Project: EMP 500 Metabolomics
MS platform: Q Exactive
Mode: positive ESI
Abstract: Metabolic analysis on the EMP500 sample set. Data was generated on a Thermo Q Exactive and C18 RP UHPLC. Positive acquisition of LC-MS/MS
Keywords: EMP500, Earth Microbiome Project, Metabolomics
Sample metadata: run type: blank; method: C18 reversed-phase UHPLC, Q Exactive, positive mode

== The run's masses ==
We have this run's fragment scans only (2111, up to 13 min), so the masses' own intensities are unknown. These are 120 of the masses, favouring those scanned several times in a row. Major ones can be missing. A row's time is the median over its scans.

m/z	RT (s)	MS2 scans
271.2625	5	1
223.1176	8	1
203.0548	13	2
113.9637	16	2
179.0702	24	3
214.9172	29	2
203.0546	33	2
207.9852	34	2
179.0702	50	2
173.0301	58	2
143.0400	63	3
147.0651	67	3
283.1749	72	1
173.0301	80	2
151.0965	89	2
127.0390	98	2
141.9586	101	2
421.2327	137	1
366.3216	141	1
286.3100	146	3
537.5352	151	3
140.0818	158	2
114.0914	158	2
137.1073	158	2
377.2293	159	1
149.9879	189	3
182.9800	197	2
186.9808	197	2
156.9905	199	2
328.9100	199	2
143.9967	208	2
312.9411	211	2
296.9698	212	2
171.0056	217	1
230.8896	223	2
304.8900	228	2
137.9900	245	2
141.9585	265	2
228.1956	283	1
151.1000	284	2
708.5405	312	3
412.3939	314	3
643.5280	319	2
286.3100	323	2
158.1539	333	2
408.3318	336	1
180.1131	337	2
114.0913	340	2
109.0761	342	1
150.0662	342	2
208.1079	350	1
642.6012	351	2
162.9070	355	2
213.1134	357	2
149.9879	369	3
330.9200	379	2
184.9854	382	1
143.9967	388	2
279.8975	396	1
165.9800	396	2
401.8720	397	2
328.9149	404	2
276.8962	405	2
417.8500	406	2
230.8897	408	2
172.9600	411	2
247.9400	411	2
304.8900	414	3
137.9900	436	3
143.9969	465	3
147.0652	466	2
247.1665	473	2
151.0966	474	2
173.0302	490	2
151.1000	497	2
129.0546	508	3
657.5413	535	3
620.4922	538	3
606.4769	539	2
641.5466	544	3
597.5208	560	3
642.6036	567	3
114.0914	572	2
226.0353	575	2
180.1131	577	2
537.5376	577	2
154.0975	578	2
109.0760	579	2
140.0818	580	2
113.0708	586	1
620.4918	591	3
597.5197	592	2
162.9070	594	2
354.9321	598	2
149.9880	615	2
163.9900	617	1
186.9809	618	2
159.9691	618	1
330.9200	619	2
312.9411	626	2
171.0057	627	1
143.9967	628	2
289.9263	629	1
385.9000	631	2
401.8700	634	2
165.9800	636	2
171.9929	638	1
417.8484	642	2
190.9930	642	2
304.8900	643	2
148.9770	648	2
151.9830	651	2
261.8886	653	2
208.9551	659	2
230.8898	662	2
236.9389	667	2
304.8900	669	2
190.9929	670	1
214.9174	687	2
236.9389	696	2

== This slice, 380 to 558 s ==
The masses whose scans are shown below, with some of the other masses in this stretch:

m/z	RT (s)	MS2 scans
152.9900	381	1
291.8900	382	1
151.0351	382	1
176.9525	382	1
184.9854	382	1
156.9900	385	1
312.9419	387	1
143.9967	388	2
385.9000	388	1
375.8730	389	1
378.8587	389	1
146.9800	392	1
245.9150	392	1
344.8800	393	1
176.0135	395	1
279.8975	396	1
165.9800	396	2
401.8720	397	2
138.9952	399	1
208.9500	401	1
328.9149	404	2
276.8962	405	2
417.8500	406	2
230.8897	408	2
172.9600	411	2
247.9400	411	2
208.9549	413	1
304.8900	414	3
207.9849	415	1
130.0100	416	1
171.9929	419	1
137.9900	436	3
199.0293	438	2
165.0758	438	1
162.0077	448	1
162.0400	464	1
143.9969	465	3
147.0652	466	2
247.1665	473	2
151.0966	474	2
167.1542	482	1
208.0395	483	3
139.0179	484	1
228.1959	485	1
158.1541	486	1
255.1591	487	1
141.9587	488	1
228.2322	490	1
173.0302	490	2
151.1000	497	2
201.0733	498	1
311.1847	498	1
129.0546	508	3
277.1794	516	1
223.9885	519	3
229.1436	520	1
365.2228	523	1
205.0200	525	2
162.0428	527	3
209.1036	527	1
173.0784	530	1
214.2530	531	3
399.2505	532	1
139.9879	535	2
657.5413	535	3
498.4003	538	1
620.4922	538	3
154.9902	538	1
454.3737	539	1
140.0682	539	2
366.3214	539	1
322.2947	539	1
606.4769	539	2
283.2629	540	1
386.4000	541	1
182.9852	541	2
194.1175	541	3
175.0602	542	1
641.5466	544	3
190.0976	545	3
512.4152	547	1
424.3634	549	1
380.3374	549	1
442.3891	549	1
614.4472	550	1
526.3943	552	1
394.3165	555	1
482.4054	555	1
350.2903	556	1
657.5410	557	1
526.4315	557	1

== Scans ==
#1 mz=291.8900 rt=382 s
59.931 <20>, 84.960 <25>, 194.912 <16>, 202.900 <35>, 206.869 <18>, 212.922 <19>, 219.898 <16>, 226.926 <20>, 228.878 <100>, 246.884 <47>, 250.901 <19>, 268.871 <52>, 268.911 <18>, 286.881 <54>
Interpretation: Reads as inorganic or metal-containing ion. Estimated probability 0.80.

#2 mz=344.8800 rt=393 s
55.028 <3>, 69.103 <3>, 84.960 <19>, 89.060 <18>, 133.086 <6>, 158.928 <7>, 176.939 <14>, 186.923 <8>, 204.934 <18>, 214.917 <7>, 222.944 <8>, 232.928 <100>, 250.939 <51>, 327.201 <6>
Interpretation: Reads as inorganic or metal-containing ion. Estimated probability 0.80.

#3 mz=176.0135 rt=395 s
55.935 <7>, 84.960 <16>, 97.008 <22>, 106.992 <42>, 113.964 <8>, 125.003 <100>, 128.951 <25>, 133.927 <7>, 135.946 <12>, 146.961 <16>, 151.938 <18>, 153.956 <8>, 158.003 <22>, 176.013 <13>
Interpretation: Neutral losses: H2O to 158.003.

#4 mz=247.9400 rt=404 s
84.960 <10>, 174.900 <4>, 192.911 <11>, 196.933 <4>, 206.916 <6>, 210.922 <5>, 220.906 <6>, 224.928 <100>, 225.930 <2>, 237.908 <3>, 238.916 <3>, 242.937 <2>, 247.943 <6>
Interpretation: Reads as inorganic or metal-containing ion. Estimated probability 0.80.

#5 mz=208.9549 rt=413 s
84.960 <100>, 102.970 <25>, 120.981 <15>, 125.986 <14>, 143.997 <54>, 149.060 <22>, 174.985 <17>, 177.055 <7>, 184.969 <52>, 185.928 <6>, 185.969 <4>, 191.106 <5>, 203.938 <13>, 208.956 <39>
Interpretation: Reads as inorganic or metal-containing ion. Estimated probability 0.80.

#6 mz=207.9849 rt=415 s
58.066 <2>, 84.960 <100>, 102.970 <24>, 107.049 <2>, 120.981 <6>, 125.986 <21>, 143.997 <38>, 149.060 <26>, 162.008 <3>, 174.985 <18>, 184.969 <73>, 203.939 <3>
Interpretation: Reads as inorganic or metal-containing ion. Estimated probability 0.80.

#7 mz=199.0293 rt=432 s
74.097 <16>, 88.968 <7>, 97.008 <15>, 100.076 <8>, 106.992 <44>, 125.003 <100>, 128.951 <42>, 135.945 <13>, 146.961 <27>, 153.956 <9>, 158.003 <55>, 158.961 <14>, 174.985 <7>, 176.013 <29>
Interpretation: No confident match or formula.

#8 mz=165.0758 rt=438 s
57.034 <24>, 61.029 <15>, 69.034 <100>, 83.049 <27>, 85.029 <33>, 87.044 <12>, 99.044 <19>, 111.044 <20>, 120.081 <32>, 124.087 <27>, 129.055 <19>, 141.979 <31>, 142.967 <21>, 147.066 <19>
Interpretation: Neutral losses: H2O to 147.066, 2 H2O to 129.055, 3 H2O to 111.044. Small ions: 99.044 C5H7O2+, 87.044 C4H7O2+, 61.029 C2H5O2+, 57.034 C3H5O+.

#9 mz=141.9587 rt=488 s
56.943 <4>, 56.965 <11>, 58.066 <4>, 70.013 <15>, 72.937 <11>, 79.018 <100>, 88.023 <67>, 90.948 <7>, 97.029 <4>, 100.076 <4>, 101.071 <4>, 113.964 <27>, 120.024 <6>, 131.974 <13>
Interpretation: Reads as inorganic or metal-containing ion. This scan alone may not settle the call. Estimated probability 0.78.

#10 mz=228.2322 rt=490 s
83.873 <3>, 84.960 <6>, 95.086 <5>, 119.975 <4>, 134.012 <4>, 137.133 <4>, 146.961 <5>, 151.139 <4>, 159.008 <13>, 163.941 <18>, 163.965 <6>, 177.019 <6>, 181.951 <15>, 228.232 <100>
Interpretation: Reads as inorganic or metal-containing ion. This scan alone may not settle the call. Estimated probability 0.78.

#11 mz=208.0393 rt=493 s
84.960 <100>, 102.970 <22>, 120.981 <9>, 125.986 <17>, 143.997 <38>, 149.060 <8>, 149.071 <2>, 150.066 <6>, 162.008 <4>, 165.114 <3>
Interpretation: Reads as calcium adduct ion (CaC7H10N3O2+). Estimated probability 0.80.

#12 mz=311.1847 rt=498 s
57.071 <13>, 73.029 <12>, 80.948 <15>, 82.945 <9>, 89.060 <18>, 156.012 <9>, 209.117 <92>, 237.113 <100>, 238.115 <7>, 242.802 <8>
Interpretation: Tentative composition C17H27O5+. This spectrum alone may not be enough to confirm it. Estimated probability 0.64.
Fragment ions: 57.071 = C4H9+ | 73.029 = C3H5O2+ | 209.117 = C12H17O3+ | 237.113 = C13H17O4+

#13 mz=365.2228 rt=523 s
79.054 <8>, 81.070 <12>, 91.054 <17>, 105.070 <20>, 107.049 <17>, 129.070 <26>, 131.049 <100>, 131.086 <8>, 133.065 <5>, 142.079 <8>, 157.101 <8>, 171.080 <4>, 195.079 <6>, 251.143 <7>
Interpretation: Tentative composition C23H29N2O2+. Estimated probability 0.81.
Fragment ions: 79.054 = C6H7+ | 81.070 = C6H9+ | 91.054 = C7H7+ | 105.070 = C8H9+ | 107.049 = C7H7O+ | 129.070 = C10H9+ | 131.049 = C9H7O+ | 131.086 = C10H11+ | 133.065 = C9H9O+ | 157.101 = C12H13+ | 171.080 = C12H11O+ | 251.143 = C18H19O+

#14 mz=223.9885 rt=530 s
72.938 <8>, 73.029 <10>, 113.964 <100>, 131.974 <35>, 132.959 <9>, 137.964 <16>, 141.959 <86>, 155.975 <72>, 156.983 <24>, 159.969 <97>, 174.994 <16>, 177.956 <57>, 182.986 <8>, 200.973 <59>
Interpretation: Reads as inorganic or metal-containing ion. Estimated probability 0.80.

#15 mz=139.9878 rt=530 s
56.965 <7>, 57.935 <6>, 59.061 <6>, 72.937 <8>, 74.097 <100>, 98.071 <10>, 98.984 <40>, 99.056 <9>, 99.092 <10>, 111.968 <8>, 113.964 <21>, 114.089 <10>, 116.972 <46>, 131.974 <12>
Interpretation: Reads as inorganic or metal-containing ion. This scan alone may not settle the call. Estimated probability 0.78.

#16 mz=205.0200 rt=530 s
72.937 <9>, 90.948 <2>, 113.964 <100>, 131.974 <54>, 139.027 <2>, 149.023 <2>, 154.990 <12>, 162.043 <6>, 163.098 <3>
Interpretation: Reads as inorganic or metal-containing ion. Estimated probability 0.80.

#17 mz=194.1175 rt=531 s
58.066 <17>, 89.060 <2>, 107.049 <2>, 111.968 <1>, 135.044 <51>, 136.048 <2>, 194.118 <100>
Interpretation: Tentatively (4-carboxyphenyl)methyl-trimethylazanium, C[N+](C)(C)Cc1ccc(C(=O)O)cc1 (C11H16NO2, [M]+). Estimated probability 0.58.
Candidates for C11H16NO2 [M]+, with the chance of each: (4-carboxyphenyl)methyl-trimethylazanium, C[N+](C)(C)Cc1ccc(C(=O)O)cc1, p=0.58 | (3-carboxyphenyl)methyl-trimethylazanium, C[N+](C)(C)Cc1cccc(C(=O)O)c1, p=0.06 | something else, p=0.36
Fragment ions: 58.066 = C3H8N+ | 107.049 = C7H7O+ | 135.044 = C8H7O2+ | 194.118 = C11H16NO2+ (precursor)

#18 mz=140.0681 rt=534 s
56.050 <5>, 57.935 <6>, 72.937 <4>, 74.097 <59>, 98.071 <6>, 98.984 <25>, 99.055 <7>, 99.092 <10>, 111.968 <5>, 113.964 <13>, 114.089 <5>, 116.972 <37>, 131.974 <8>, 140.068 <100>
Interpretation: Small ions: 99.055 C4H7N2O+, 98.071 C4H8N3+, 56.050 C3H6N+.

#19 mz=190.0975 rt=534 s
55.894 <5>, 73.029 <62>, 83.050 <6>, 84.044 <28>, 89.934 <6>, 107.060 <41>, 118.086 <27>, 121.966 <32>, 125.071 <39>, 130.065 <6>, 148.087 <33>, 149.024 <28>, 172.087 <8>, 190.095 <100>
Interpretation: Neutral losses: H2O to 172.087, C2H2O to 148.087. Small ions: 172.087 C10H10N3+, 148.087 C8H10N3+, 130.065 C9H8N+, 107.060 C6H7N2+, 84.044 C4H6NO+, 83.050 C5H7O+. Possible markers: 84.044 (glutamate or glutamine fragment).

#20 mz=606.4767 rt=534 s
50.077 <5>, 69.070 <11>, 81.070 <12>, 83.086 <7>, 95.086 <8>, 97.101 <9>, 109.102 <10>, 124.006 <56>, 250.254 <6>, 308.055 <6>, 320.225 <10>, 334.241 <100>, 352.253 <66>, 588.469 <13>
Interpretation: Ion C33H68NO6S+, likely [M+H]+ of C33H67NO6S; structure open. Estimated probability 0.84.
Candidates for C33H67NO6S [M+H]+, with the chance of each: CC(C)CCCCCCCCCCCC(O)C(=O)NC(CS(=O)(=O)O)C(O)CCCCCCCCCCCC(C)C (in silico), p=0.07 | CCCCCCCCCCCCCCC(O)C(=O)NC(CS(=O)(=O)O)C(O)CCCCCCCCCCCCCC, p=0.04 | something else, p=0.89
Fragment ions: 69.070 = C5H9+ | 81.070 = C6H9+ | 83.086 = C6H11+ | 95.086 = C7H11+ | 97.101 = C7H13+ | 109.102 = C8H13+ | 124.006 = C2H6NO3S+ | 250.254 = C17H32N+ | 320.225 = C16H34NO3S+ | 334.241 = C17H36NO3S+ | 352.253 = C17H38NO4S+

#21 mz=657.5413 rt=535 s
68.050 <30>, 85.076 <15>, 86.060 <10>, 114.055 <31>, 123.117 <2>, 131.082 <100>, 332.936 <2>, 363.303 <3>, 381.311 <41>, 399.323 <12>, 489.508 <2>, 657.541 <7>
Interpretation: Candidate ion formulas, none certain: C37H73N2O7+ 0.73. Under C37H73N2O7+: peaks explained: 399.323 C22H43N2O4+, 381.311 C22H41N2O3+, 131.082 C5H11N2O2+, 114.055 C5H8NO2+, 86.060 C4H8NO+, 85.076 C4H9N2+, 68.050 C4H6N+.

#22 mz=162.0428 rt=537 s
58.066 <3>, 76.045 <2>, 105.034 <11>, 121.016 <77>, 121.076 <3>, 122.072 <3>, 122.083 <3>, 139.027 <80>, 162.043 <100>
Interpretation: Reads as calcium adduct ion (CaC2H10N4O2+). Estimated probability 0.67.

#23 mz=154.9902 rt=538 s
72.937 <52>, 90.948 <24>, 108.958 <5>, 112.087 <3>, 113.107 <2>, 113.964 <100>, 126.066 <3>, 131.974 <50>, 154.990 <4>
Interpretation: Reads as inorganic or metal-containing ion. Estimated probability 0.80.

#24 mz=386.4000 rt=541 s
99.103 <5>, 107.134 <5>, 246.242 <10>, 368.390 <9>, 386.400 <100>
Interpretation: Composition C24H52NO2+; not identified further. Estimated probability 0.96.
Candidates for C24H52NO2 [M]+, with the chance of each: didecyl-(2,3-dihydroxypropyl)-methylazanium, CCCCCCCCCC[N+](C)(CCCCCCCCCC)CC(O)CO, p=0.10 | something else, p=0.90
Fragment ions: 246.242 = C14H32NO2+ | 368.390 = C24H50NO+ | 386.400 = C24H52NO2+ (precursor)

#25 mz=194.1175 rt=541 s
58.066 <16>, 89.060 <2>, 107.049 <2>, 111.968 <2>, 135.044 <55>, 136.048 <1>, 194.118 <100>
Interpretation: Tentatively (4-carboxyphenyl)methyl-trimethylazanium, C[N+](C)(C)Cc1ccc(C(=O)O)cc1 (C11H16NO2, [M]+). Estimated probability 0.58.
Candidates for C11H16NO2 [M]+, with the chance of each: (4-carboxyphenyl)methyl-trimethylazanium, C[N+](C)(C)Cc1ccc(C(=O)O)cc1, p=0.58 | (3-carboxyphenyl)methyl-trimethylazanium, C[N+](C)(C)Cc1cccc(C(=O)O)c1, p=0.06 | something else, p=0.36
Fragment ions: 58.066 = C3H8N+ | 107.049 = C7H7O+ | 135.044 = C8H7O2+ | 194.118 = C11H16NO2+ (precursor)

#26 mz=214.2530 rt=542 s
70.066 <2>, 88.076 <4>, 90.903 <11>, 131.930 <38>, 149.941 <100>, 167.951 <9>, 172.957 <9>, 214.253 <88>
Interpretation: Tentative composition C14H32N+. Some main peaks are unassigned, so the spectrum may be mixed.

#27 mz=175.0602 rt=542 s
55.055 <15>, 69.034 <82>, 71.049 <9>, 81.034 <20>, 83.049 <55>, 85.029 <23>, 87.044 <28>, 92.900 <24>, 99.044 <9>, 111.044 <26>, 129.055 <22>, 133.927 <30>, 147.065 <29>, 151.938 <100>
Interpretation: Ion C7H11O5+, likely [M+H]+ of C7H10O5; structure open. Estimated probability 0.73.
Candidates, with the chance of each: O=COC1COC2C(O)COC12 as [M+H]+, p=0.24 | [2-(3,4-dihydroxyoxolan-2-yl)-2-hydroxyethyl] formate, O=COCC(O)C1OCC(O)C1O as [M+H-H2O]+, p=0.06 | 3,5,10,11-tetraoxatricyclo[6.2.1.02,6]undecan-7-ol, OC1C2COC(O2)C2OCOC12 as [M+H]+, p=0.06 | something else, p=0.64
Fragment ions: 55.055 = C4H7+ | 69.034 = C4H5O+ | 71.049 = C4H7O+ | 81.034 = C5H5O+ | 83.049 = C5H7O+ | 85.029 = C4H5O2+ | 87.044 = C4H7O2+ | 99.044 = C5H7O2+ | 111.044 = C6H7O2+ | 129.055 = C6H9O3+ | 147.065 = C6H11O4+

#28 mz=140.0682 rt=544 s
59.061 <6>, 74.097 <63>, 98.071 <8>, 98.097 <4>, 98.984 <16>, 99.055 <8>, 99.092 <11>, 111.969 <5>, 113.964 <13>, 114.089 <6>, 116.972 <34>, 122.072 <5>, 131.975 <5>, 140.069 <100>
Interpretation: Small ions: 99.055 C4H7N2O+, 98.071 C4H8N3+.

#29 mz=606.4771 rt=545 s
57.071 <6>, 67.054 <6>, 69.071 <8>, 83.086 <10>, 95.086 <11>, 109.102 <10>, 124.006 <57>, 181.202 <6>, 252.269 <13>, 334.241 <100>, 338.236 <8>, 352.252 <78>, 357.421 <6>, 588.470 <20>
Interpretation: Ion C33H68NO6S+, likely [M+H]+ of C33H67NO6S; structure open. Estimated probability 0.84.
Candidates for C33H67NO6S [M+H]+, with the chance of each: CC(C)CCCCCCCCCCCC(O)C(=O)NC(CS(=O)(=O)O)C(O)CCCCCCCCCCCC(C)C (in silico), p=0.07 | CCCCCCCCCCCCCCC(O)C(=O)NC(CS(=O)(=O)O)C(O)CCCCCCCCCCCCCC, p=0.04 | something else, p=0.89
Fragment ions: 57.071 = C4H9+ | 67.054 = C5H7+ | 69.071 = C5H9+ | 83.086 = C6H11+ | 95.086 = C7H11+ | 109.102 = C8H13+ | 124.006 = C2H6NO3S+ | 252.269 = C17H34N+ | 334.241 = C17H36NO3S+ | 338.236 = C16H36NO4S+ | 352.252 = C17H38NO4S+

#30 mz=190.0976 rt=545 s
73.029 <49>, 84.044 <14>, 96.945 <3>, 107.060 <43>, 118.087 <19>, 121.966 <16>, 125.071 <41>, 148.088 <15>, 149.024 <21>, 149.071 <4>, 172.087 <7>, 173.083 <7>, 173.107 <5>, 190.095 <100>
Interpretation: Neutral losses: H2O to 172.087, C2H2O to 148.088. Small ions: 172.087 C10H10N3+, 107.060 C6H7N2+, 84.044 C4H6NO+. Possible markers: 84.044 (glutamate or glutamine fragment).

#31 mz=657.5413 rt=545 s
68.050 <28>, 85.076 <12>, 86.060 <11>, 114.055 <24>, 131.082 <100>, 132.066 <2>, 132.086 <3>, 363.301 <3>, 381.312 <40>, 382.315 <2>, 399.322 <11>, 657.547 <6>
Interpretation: Candidate ion formulas, none certain: C37H73N2O7+ 0.50. Under C37H73N2O7+: assigned product ions: 399.322 C22H43N2O4+, 381.312 C22H41N2O3+, 131.082 C5H11N2O2+, 114.055 C5H8NO2+, 86.060 C4H8NO+, 85.076 C4H9N2+, 68.050 C4H6N+.

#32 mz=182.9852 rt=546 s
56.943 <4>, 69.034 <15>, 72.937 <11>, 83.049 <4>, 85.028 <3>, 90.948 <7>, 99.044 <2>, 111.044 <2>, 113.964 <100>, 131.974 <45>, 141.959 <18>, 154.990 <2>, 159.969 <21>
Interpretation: Reads as inorganic or metal-containing ion. Estimated probability 0.80.

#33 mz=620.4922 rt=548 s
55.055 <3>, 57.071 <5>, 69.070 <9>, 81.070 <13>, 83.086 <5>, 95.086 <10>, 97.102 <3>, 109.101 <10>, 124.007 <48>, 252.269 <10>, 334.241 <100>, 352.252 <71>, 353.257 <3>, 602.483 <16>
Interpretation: Tentatively Sulfobacin A, CC(C)CCCCCCCCCCCC(O)CC(=O)NC(CS(=O)(=O)O)C(O)CCCCCCCCCCCC(C)C or a related isomer (C34H69NO6S, [M+H]+). Estimated probability 0.51. Likely class: Fatty Acyls.
Candidates for C34H69NO6S [M+H]+, with the chance of each: Sulfobacin A, CC(C)CCCCCCCCCCCC(O)CC(=O)NC(CS(=O)(=O)O)C(O)CCCCCCCCCCCC(C)C, p=0.37 | CCCCCCCCCCCCCCCC(O)C(=O)NC(CS(=O)(=O)O)C(O)CCCCCCCCCCCCCC, p=0.09 | something else, p=0.54
Fragment ions: 57.071 = C4H9+ | 69.070 = C5H9+ | 81.070 = C6H9+ | 83.086 = C6H11+ | 95.086 = C7H11+ | 109.101 = C8H13+ | 124.007 = C2H6NO3S+ | 252.269 = C17H34N+ | 334.241 = C17H36NO3S+ | 352.252 = C17H38NO4S+ | 602.483 = C34H68NO5S+

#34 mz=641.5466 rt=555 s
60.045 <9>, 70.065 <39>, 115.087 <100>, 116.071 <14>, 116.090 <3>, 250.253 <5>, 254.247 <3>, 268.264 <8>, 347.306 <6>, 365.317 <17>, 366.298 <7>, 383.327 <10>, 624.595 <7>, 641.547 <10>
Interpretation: Ion C37H73N2O6+, likely [M+H]+ of C37H72N2O6; structure open. Estimated probability 0.90.
Candidates for C37H72N2O6 [M+H]+, with the chance of each: CC(C)CCCCCCCCCCCC(CC(=O)NC(CCCN)C(=O)O)OC(=O)CC(O)CCCCCCCCCC(C)C (in silico), p=0.12 | CC(C)CCCCCCCCCCCC(O)CC(=O)NC(CCCN)C(=O)OC(CCCCCCCCCC(C)C)CC(=O)O (in silico), p=0.04 | something else, p=0.84
Fragment ions: 60.045 = C2H6NO+ | 70.065 = C4H8N+ | 115.087 = C5H11N2O+ | 116.071 = C5H10NO2+ | 250.253 = C17H32N+ | 268.264 = C17H34NO+ | 347.306 = C22H39N2O+ | 365.317 = C22H41N2O2+ | 383.327 = C22H43N2O3+ | 641.547 = C37H73N2O6+ (precursor)

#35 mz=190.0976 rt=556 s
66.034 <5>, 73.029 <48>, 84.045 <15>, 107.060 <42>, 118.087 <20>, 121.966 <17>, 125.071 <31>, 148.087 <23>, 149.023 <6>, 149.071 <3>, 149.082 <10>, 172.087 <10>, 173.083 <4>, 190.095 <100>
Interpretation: Neutral losses: H2O to 172.087, C2H2O to 148.087. Small ions: 149.082 C7H9N4+, 148.087 C8H10N3+, 107.060 C6H7N2+, 84.045 C4H6NO+, 66.034 C4H4N+. Possible markers: 84.045 (glutamate or glutamine fragment).

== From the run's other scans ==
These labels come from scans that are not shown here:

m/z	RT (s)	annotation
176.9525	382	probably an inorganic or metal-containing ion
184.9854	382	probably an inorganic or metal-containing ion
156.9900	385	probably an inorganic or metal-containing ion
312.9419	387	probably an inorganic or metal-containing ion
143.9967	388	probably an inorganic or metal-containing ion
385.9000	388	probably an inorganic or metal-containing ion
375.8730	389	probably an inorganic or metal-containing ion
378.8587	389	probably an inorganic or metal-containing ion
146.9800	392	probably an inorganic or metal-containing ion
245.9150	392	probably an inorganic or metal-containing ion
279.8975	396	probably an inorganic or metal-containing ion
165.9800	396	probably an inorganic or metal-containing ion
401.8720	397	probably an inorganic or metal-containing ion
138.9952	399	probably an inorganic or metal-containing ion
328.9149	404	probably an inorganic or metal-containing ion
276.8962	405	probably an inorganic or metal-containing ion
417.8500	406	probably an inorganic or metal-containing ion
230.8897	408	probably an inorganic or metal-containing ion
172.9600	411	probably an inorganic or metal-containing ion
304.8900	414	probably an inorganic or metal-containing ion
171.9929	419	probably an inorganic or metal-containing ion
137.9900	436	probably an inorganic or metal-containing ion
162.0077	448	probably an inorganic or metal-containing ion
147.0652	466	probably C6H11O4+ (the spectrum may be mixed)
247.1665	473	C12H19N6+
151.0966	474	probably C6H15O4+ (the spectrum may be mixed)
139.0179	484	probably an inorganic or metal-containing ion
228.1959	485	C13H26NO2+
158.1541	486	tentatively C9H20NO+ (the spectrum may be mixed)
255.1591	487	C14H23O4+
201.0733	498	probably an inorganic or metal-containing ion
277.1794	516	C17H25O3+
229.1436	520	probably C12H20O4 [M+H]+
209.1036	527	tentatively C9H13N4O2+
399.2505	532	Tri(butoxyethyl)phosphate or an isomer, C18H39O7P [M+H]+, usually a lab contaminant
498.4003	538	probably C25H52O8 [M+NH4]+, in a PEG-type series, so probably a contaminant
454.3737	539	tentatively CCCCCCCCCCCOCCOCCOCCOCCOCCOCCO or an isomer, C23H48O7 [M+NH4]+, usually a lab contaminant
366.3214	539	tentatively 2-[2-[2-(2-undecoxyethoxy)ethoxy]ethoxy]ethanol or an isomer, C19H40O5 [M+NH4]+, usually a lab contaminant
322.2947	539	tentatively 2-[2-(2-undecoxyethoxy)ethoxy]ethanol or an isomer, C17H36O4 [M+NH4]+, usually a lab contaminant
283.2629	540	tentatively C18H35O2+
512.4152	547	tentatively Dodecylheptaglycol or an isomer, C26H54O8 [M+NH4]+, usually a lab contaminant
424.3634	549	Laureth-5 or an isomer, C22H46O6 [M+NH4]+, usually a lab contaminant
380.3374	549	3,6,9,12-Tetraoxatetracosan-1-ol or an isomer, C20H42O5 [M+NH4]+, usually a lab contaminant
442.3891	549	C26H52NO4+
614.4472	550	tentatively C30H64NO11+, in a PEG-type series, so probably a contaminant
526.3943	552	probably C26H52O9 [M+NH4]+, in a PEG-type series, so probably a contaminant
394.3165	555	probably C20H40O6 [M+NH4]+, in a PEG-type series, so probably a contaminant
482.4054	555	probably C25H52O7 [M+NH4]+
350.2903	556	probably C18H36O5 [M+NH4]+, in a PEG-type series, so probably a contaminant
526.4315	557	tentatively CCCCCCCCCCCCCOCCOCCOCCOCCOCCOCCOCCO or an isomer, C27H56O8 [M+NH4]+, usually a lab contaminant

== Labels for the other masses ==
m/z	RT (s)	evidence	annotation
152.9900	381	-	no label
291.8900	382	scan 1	probably an inorganic or metal-containing ion
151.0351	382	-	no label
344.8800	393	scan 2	probably an inorganic or metal-containing ion
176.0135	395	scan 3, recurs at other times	no label (perhaps background, or a peak's tail)
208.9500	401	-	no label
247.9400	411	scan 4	probably an inorganic or metal-containing ion
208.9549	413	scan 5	probably an inorganic or metal-containing ion
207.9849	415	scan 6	probably an inorganic or metal-containing ion
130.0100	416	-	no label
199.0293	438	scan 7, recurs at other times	no label (perhaps background, or a peak's tail)
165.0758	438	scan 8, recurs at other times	no label (perhaps background, or a peak's tail)
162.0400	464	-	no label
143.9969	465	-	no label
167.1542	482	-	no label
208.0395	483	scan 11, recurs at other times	probably a calcium adduct ion (perhaps background, or a peak's tail)
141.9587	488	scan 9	probably an inorganic or metal-containing ion
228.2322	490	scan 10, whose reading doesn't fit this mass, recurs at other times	no label (perhaps background, or a peak's tail)
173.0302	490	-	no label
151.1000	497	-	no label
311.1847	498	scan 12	tentatively C17H27O5+
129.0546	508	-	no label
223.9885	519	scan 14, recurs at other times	probably an inorganic or metal-containing ion (perhaps background, or a peak's tail)
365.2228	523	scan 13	tentatively C23H29N2O2+
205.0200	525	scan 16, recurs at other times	probably an inorganic or metal-containing ion (perhaps background, or a peak's tail)
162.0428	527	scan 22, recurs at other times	probably a calcium adduct ion (perhaps background, or a peak's tail)
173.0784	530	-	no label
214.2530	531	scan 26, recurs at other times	tentatively C14H32N+ (the spectrum may be mixed) (perhaps background, or a peak's tail)
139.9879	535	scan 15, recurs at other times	probably an inorganic or metal-containing ion (perhaps background, or a peak's tail)
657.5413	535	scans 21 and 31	no label
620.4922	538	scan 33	tentatively Sulfobacin A or an isomer, C34H69NO6S [M+H]+
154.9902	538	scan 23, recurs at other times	probably an inorganic or metal-containing ion (perhaps background, or a peak's tail)
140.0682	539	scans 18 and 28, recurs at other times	no label (perhaps background, or a peak's tail)
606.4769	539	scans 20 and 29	probably C33H67NO6S [M+H]+
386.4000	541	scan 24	C24H52NO2+
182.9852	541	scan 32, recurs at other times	probably an inorganic or metal-containing ion (perhaps background, or a peak's tail)
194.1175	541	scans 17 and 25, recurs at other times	tentatively (4-carboxyphenyl)methyl-trimethylazanium, C11H16NO2 [M]+, usually a lab contaminant (perhaps background, or a peak's tail)
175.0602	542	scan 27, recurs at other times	probably C7H10O5 [M+H]+ (perhaps background, or a peak's tail)
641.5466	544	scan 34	probably C37H72N2O6 [M+H]+
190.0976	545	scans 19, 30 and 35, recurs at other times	no label (perhaps background, or a peak's tail)
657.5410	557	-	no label